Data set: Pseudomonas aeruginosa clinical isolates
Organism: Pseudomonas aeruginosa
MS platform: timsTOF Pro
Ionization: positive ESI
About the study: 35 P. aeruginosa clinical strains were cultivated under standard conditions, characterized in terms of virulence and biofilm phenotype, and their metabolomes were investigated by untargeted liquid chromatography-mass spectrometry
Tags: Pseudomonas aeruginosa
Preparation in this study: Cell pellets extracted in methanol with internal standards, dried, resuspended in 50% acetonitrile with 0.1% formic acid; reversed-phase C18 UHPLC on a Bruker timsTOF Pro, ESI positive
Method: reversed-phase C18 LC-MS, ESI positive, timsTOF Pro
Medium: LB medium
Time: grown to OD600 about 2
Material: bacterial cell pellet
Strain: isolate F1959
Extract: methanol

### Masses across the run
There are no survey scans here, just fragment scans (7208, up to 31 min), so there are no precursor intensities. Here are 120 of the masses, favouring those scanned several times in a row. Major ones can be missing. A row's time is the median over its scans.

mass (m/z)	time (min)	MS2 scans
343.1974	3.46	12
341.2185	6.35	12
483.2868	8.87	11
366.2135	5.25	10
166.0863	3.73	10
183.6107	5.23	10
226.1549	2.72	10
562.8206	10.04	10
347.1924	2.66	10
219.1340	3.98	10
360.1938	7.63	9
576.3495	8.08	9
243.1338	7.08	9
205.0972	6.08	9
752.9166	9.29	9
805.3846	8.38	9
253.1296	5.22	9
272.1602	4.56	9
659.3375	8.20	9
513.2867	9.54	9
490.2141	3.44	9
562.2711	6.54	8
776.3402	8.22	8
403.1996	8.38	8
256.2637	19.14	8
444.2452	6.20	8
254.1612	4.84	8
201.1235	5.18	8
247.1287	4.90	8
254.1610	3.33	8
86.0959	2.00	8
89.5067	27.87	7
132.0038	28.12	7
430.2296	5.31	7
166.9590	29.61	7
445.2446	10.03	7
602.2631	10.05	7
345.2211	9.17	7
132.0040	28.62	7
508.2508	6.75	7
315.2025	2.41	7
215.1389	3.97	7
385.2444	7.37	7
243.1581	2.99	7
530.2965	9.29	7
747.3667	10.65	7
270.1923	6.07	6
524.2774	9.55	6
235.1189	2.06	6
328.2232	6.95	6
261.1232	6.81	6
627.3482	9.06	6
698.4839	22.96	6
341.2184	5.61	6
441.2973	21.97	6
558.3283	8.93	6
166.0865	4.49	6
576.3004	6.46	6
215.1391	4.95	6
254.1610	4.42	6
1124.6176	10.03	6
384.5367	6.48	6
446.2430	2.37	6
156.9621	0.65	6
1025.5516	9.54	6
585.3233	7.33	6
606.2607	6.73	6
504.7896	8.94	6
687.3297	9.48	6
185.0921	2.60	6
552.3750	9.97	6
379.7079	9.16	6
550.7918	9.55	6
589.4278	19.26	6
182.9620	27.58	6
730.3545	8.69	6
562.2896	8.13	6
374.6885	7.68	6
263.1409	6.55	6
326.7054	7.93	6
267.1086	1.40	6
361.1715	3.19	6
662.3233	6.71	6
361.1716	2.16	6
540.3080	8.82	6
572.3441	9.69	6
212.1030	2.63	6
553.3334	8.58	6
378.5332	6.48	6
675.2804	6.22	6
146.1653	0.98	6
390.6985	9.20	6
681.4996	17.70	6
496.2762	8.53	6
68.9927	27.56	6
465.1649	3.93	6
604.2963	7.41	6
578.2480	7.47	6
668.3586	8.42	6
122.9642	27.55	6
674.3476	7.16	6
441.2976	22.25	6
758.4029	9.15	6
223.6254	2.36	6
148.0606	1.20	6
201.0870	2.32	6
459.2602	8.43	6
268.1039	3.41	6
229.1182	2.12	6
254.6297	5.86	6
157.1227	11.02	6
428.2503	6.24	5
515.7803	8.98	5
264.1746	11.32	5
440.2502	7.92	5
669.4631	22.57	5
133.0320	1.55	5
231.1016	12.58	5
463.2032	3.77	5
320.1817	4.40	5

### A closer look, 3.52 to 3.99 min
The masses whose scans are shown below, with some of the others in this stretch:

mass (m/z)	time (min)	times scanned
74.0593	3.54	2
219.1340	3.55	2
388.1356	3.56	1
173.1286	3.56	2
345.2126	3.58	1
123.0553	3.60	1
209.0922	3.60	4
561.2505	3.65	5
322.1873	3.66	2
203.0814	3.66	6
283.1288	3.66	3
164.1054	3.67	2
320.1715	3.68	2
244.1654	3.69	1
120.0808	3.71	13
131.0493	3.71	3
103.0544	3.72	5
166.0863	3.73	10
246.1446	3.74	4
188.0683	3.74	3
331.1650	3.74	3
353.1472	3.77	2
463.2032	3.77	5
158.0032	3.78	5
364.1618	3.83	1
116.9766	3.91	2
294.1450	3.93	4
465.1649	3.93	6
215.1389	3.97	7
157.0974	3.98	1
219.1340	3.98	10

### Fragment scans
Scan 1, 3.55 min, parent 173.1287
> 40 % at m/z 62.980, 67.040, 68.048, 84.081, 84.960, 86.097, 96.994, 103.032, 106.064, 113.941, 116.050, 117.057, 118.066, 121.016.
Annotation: Tentative composition C8H17N2O2+. Possibly formed in the source.

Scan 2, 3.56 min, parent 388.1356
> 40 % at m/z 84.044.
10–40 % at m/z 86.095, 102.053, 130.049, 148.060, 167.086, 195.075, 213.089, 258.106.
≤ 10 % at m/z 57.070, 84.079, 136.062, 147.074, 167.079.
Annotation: Ion C15H22N3O9+, likely [M+H]+ of C15H21N3O9; structure open. This scan alone may not settle the call. Confidence 0.81.
Chance of each structure:
- O=C(O)CCC(NC(=O)C(CCC(=O)O)NC(=O)C1CCC(=O)N1)C(=O)O as [M+H]+ (in silico) (0.12)
- H-Glu-Glu-Glu-OH, NC(CCC(=O)O)C(=O)NC(CCC(=O)O)C(=O)NC(CCC(=O)O)C(=O)O as [M+H-H2O]+ (0.09)
- not listed (0.79)
Assigned peaks:
- 213.089 = C12H11N3O+•
- 167.086 = C13H11+
- 130.049 = C5H8NO3+
- 84.044 = C4H6NO+
- 57.070 = C4H9+

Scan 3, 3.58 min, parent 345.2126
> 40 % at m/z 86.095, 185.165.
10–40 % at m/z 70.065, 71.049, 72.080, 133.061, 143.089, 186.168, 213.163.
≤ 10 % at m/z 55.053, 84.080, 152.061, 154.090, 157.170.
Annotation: Tentative composition C15H29N4O5+.

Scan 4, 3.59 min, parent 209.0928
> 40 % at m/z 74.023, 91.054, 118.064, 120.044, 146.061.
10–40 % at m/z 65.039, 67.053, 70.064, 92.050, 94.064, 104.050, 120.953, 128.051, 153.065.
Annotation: [M+H]+ of C10H12N2O3; best candidate, uncertain: Kynurenine, Nc1ccccc1C(=O)CC(N)C(=O)O. Confidence 0.57.
Chance of each structure for C10H12N2O3 [M+H]+:
- Kynurenine, Nc1ccccc1C(=O)CC(N)C(=O)O (0.57)
- not listed (0.43)
Assigned peaks:
- 146.061 = C9H8NO+
- 120.044 = C7H6NO+
- 118.064 = C8H8N+
- 104.050 = C7H6N+
- 92.050 = C6H6N+
- 91.054 = C7H7+
- 74.023 = C2H4NO2+
- 65.039 = C5H5+

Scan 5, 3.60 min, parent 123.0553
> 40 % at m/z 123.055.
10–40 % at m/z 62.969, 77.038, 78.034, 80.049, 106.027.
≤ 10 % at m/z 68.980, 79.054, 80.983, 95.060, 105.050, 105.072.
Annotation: Likely Nicotinamide, NC(=O)c1cccnc1 (C6H6N2O, [M+H]+).

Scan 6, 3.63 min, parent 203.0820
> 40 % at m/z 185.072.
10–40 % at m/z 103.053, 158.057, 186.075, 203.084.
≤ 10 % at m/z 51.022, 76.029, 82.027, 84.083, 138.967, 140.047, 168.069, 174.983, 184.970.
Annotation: [M+H]+ of C11H10N2O2; best candidate, uncertain: Vasicinone, O=c1c2ccccc2nc2n1CCC2O.

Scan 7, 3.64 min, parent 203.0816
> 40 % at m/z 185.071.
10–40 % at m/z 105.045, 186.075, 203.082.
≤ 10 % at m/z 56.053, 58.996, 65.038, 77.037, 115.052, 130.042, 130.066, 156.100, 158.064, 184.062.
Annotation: [M+H]+ of C11H10N2O2; best candidate, uncertain: Vasicinone, O=c1c2ccccc2nc2n1CCC2O. This scan alone may not settle the call. Confidence 0.57.
Chance of each structure for C11H10N2O2 [M+H]+:
- Vasicinone, O=c1c2ccccc2nc2n1CCC2O (0.57)
- not listed (0.43)
Assigned peaks:
- 203.082 = C11H11N2O2+ (precursor)
- 185.071 = C11H9N2O+
- 130.066 = C9H8N+
- 105.045 = C6H5N2+
- 65.038 = C5H5+

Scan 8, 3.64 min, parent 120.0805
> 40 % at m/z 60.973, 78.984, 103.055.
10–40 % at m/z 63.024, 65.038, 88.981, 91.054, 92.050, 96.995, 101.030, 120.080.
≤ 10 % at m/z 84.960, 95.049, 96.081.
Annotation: Ion formula C8H10N+; adduct and structure open. This scan alone may not settle the call. Much of the strong signal is not assigned to this ion.

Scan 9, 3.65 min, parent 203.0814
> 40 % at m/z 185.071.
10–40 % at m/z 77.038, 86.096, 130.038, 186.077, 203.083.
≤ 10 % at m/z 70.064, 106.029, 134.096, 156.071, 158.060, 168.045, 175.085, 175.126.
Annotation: [M+H]+ of C11H10N2O2; best candidate, uncertain: Vasicinone, O=c1c2ccccc2nc2n1CCC2O. Confidence 0.61. Class: Diazanaphthalenes.
Chance of each structure for C11H10N2O2 [M+H]+:
- Vasicinone, O=c1c2ccccc2nc2n1CCC2O (0.61)
- not listed (0.39)
Assigned peaks:
- 203.083 = C11H11N2O2+ (precursor)
- 185.071 = C11H9N2O+
- 168.045 = C11H6NO+
- 158.060 = C10H8NO+
- 106.029 = C6H4NO+
- 77.038 = C6H5+

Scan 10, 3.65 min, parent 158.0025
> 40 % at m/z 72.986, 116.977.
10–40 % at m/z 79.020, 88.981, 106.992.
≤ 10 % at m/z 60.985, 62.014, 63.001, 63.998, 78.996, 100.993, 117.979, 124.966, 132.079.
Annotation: Likely inorganic or metal-containing ion. Confidence 0.80.

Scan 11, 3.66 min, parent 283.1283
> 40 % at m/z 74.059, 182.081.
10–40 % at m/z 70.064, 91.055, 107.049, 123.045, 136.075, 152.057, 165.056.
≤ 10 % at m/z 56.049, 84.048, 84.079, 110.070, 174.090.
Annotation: Ion formula C13H19N2O5+; adduct and structure open. This scan alone may not settle the call.

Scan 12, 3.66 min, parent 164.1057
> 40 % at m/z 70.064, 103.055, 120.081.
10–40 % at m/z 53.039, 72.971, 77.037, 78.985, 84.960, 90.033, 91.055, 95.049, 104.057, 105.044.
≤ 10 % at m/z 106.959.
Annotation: By mass alone: 120.081 C8H10N+, 103.055 C8H7+, 90.033 C6H4N+, 53.039 C4H5+.

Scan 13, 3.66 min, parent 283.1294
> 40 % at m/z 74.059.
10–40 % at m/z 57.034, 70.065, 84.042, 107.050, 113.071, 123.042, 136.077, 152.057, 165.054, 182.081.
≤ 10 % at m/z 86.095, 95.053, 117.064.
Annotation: [M+H]+ of C13H18N2O5; a weak lead is Thr-Tyr, CC(O)C(N)C(=O)NC(Cc1ccc(O)cc1)C(=O)O or something close to it. Confidence 0.69. Class: Carboxylic acids and derivatives. This scan alone may not settle the call.
Assigned peaks:
- 182.081 = C9H12NO3+
- 165.054 = C9H9O3+
- 113.071 = C5H9N2O+
- 107.050 = C7H7O+
- 74.059 = C3H8NO+
- 70.065 = C4H8N+
- 57.034 = C3H5O+

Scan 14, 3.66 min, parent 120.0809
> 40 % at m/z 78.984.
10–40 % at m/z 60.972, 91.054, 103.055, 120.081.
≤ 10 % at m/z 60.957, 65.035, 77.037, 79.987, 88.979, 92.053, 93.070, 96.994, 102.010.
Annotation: Ion formula C8H10N+; adduct and structure open. This scan alone may not settle the call. Much of the strong signal is not assigned to this ion.

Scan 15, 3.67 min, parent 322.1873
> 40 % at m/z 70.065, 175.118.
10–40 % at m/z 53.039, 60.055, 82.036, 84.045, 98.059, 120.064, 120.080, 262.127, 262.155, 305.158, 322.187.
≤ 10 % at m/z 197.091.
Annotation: Ion C15H24N5O3+, likely [M+H]+ of C15H23N5O3; structure open. Confidence 0.78.
Assigned peaks:
- 322.187 = C15H24N5O3+ (precursor)
- 262.155 = C14H20N3O2+
- 197.091 = C7H11N5O2+•
- 175.118 = C6H15N4O2+
- 120.080 = C8H10N+
- 84.045 = C4H6NO+
- 70.065 = C4H8N+
- 53.039 = C4H5+

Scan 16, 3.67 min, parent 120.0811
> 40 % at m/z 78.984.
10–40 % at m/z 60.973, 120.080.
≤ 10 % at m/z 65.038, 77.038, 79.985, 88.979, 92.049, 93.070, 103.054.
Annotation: Ion formula C8H10N+; adduct and structure open. This scan alone may not settle the call. Much of the strong signal is not assigned to this ion.

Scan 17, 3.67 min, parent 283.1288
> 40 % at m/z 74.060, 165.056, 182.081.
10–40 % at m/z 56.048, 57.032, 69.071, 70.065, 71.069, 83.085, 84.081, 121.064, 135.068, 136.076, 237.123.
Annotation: [M+H]+ of C13H18N2O5; a weak lead is Thr-Tyr, CC(O)C(N)C(=O)NC(Cc1ccc(O)cc1)C(=O)O or something close to it. Confidence 0.68. Class: Carboxylic acids and derivatives.
Assigned peaks:
- 237.123 = C12H17N2O3+
- 182.081 = C9H12NO3+
- 136.076 = C8H10NO+
- 135.068 = C8H9NO+•
- 121.064 = C8H9O+
- 84.081 = C5H10N+
- 83.085 = C6H11+
- 74.060 = C3H8NO+
- 70.065 = C4H8N+

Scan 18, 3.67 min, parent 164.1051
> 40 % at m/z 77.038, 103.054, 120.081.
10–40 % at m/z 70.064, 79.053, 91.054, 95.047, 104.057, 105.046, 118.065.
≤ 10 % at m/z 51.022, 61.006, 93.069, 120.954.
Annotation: By mass alone: 120.081 C8H10N+, 118.065 C8H8N+, 103.054 C8H7+, 91.054 C7H7+, 77.038 C6H5+, 51.022 C4H3+.

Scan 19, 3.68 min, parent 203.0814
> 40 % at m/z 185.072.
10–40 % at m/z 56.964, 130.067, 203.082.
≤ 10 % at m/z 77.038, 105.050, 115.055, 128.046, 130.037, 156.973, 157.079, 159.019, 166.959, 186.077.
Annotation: [M+H]+ of C11H10N2O2; best candidate, uncertain: Vasicinone, O=c1c2ccccc2nc2n1CCC2O. This scan alone may not settle the call. Confidence 0.57.
Chance of each structure for C11H10N2O2 [M+H]+:
- Vasicinone, O=c1c2ccccc2nc2n1CCC2O (0.57)
- not listed (0.43)
Assigned peaks:
- 203.082 = C11H11N2O2+ (precursor)
- 185.072 = C11H9N2O+
- 115.055 = C9H7+
- 77.038 = C6H5+

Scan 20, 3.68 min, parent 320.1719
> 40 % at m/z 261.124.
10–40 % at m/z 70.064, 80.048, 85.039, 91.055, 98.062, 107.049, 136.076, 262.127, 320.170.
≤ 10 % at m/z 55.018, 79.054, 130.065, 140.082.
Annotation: Tentative composition C15H22N5O3+. Confidence 0.58.
Chance of each structure for C15H21N5O3 [M+H]+:
- N=C(N)NCCCC1NC(=O)C(Cc2ccc(O)cc2)NC1=O (0.38)
- not listed (0.62)
Assigned peaks:
- 320.170 = C15H22N5O3+ (precursor)
- 261.124 = C14H17N2O3+
- 140.082 = C6H10N3O+
- 136.076 = C8H10NO+
- 130.065 = C9H8N+
- 107.049 = C7H7O+
- 91.055 = C7H7+
- 85.039 = C3H5N2O+
- 79.054 = C6H7+
- 70.064 = C4H8N+
- 55.018 = C3H3O+

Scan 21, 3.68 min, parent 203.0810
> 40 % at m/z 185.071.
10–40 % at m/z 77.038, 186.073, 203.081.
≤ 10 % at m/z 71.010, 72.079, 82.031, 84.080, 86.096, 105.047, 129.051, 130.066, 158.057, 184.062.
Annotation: [M+H]+ of C11H10N2O2; best candidate, uncertain: Vasicinone, O=c1c2ccccc2nc2n1CCC2O. Confidence 0.61.
Chance of each structure for C11H10N2O2 [M+H]+:
- Vasicinone, O=c1c2ccccc2nc2n1CCC2O (0.61)
- not listed (0.39)
Assigned peaks:
- 203.081 = C11H11N2O2+ (precursor)
- 185.071 = C11H9N2O+
- 77.038 = C6H5+

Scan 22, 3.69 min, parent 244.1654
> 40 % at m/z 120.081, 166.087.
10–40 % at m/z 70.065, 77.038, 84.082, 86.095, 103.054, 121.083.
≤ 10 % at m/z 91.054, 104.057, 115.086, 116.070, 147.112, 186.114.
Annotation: Ion C11H22N3O3+, likely [M+H]+ of C11H21N3O3; structure open. Confidence 0.72. Class: Carboxylic acids and derivatives. This scan alone may not settle the call.
Assigned peaks:
- 186.114 = C9H16NO3+
- 166.087 = C9H12NO2+
- 120.081 = C8H10N+
- 116.070 = C5H10NO2+
- 115.086 = C5H11N2O+
- 103.054 = C8H7+
- 91.054 = C7H7+
- 84.082 = C5H10N+
- 77.038 = C6H5+
- 70.065 = C4H8N+

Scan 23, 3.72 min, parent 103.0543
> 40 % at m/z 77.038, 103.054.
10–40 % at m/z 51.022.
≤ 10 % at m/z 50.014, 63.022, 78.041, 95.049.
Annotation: Ion formula C8H7+; adduct and structure open. This scan alone may not settle the call. Confidence 0.98.
Assigned peaks:
- 103.054 = C8H7+ (precursor)
- 77.038 = C6H5+
- 63.022 = C5H3+
- 51.022 = C4H3+

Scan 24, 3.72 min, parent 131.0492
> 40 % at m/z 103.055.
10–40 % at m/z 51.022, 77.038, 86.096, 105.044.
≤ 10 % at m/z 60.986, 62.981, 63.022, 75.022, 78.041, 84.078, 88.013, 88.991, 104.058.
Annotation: Neutral losses: CO to 103.055. By mass alone: 103.055 C8H7+.

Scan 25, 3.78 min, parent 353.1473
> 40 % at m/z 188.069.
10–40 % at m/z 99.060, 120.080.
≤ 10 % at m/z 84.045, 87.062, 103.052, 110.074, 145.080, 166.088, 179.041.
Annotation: Tentative composition C18H22N2NaO4+. Confidence 0.81.
Assigned peaks:
- 188.069 = C9H11NNaO2+
- 120.080 = C8H10N+
- 84.045 = C4H6NO+

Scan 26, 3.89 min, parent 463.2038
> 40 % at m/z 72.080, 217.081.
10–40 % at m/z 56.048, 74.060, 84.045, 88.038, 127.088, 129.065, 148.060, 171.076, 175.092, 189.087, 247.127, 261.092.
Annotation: Tentative composition C18H31N4O10+. This scan alone may not settle the call.

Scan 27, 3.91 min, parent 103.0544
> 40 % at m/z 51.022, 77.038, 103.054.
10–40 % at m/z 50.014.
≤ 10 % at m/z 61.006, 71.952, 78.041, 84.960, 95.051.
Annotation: Ion formula C8H7+; adduct and structure open. This scan alone may not settle the call. Confidence 0.98.
Assigned peaks:
- 103.054 = C8H7+ (precursor)
- 77.038 = C6H5+
- 51.022 = C4H3+
- 50.014 = C4H2+•

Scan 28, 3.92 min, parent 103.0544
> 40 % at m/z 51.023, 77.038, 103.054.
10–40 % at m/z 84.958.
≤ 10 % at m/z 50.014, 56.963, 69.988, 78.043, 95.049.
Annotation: Ion formula C8H7+; adduct and structure open. This scan alone may not settle the call. Confidence 0.98.
Assigned peaks:
- 103.054 = C8H7+ (precursor)
- 51.023 = C4H3+
- 50.014 = C4H2+•

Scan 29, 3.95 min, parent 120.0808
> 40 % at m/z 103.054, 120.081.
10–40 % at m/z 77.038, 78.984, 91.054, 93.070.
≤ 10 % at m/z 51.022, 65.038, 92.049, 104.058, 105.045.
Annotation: Ion formula C8H10N+; adduct and structure open. Possibly formed in the source. Confidence 1.00.
Assigned peaks:
- 120.081 = C8H10N+ (precursor)
- 103.054 = C8H7+
- 93.070 = C7H9+
- 92.049 = C6H6N+
- 91.054 = C7H7+
- 77.038 = C6H5+
- 65.038 = C5H5+
- 51.022 = C4H3+

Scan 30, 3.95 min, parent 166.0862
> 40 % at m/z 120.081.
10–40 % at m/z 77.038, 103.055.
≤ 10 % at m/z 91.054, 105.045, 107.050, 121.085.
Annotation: Phenylalanine, NC(Cc1ccccc1)C(=O)O; C9H11NO2, [M+H]+. No standard was run. Confidence 0.94. Class: Carboxylic acids and derivatives.
Chance of each structure for C9H11NO2 [M+H]+:
- Phenylalanine, NC(Cc1ccccc1)C(=O)O (0.94)
- not listed (0.06)
Assigned peaks:
- 120.081 = C8H10N+ phenylalanine immonium
- 107.050 = C7H7O+
- 103.055 = C8H7+
- 91.054 = C7H7+ benzyl/tropylium
- 77.038 = C6H5+ phenyl

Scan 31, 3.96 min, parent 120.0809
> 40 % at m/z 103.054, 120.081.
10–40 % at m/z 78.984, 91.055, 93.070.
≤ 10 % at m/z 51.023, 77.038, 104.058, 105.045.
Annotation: Ion formula C8H10N+; adduct and structure open. Possibly formed in the source. Confidence 1.00.
Assigned peaks:
- 120.081 = C8H10N+ (precursor)
- 103.054 = C8H7+
- 93.070 = C7H9+
- 91.055 = C7H7+
- 77.038 = C6H5+
- 51.023 = C4H3+

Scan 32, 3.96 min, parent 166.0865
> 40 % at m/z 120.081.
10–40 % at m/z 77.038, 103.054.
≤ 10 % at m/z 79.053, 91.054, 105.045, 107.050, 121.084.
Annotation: [M+H]+, C9H11NO2, NC(Cc1ccccc1)C(=O)O, Phenylalanine [level 2].
Assigned peaks:
- 120.081 = C8H10N+ phenylalanine immonium
- 107.050 = C7H7O+
- 103.054 = C8H7+
- 91.054 = C7H7+ benzyl/tropylium
- 79.053 = C6H7+ (*c1ccccc1)
- 77.038 = C6H5+ phenyl

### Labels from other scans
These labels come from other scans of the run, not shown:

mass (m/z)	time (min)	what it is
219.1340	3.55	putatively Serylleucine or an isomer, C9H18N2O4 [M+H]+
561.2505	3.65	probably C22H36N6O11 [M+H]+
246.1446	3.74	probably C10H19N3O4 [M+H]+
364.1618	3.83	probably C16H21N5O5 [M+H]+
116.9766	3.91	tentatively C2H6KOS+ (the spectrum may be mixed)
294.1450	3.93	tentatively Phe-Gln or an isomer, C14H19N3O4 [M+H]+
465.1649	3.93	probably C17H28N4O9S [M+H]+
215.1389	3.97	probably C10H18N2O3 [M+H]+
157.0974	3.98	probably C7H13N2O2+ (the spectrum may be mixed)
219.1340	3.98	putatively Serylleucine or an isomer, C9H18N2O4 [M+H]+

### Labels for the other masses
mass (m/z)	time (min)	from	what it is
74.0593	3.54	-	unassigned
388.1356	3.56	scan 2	probably C15H21N3O9 [M+H]+
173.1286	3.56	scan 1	tentatively C8H17N2O2+
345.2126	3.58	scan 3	tentatively C15H29N4O5+
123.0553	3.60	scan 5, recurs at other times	likely Nicotinamide, C6H6N2O [M+H]+ (perhaps background, or a peak's tail)
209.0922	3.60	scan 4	tentatively Kynurenine, C10H12N2O3 [M+H]+
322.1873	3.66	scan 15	probably C15H23N5O3 [M+H]+
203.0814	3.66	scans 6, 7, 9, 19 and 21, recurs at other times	tentatively Vasicinone, C11H10N2O2 [M+H]+ (perhaps background, or a peak's tail)
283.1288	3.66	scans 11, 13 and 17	tentatively Thr-Tyr or an isomer, C13H18N2O5 [M+H]+
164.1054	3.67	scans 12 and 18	unassigned
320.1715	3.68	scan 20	tentatively C15H22N5O3+
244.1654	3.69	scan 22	probably C11H21N3O3 [M+H]+
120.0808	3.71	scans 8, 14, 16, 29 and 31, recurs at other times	probably C8H10N+ (the spectrum may be mixed) (perhaps background, or a peak's tail)
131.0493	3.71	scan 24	unassigned
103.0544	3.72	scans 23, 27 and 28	probably C8H7+
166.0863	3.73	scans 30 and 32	Phenylalanine, C9H11NO2 [M+H]+
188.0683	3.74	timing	probably [M+Na]+ of the molecule that gives 166.0863 (Phenylalanine)
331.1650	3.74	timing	probably [2M+H]+ of the molecule that gives 166.0863 (Phenylalanine)
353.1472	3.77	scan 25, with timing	probably [2M+Na]+ of the molecule that gives 166.0863 (Phenylalanine)
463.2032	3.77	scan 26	tentatively C18H31N4O10+
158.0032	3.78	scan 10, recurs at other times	probably an inorganic or metal-containing ion (perhaps background, or a peak's tail)

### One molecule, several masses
- At 3.73 min, 4 masses probably come from one molecule, Phenylalanine (C9H11NO2): 166.0863 [M+H]+, 188.0683 [M+Na]+, 331.1650 [2M+H]+ and 353.1472 [2M+Na]+.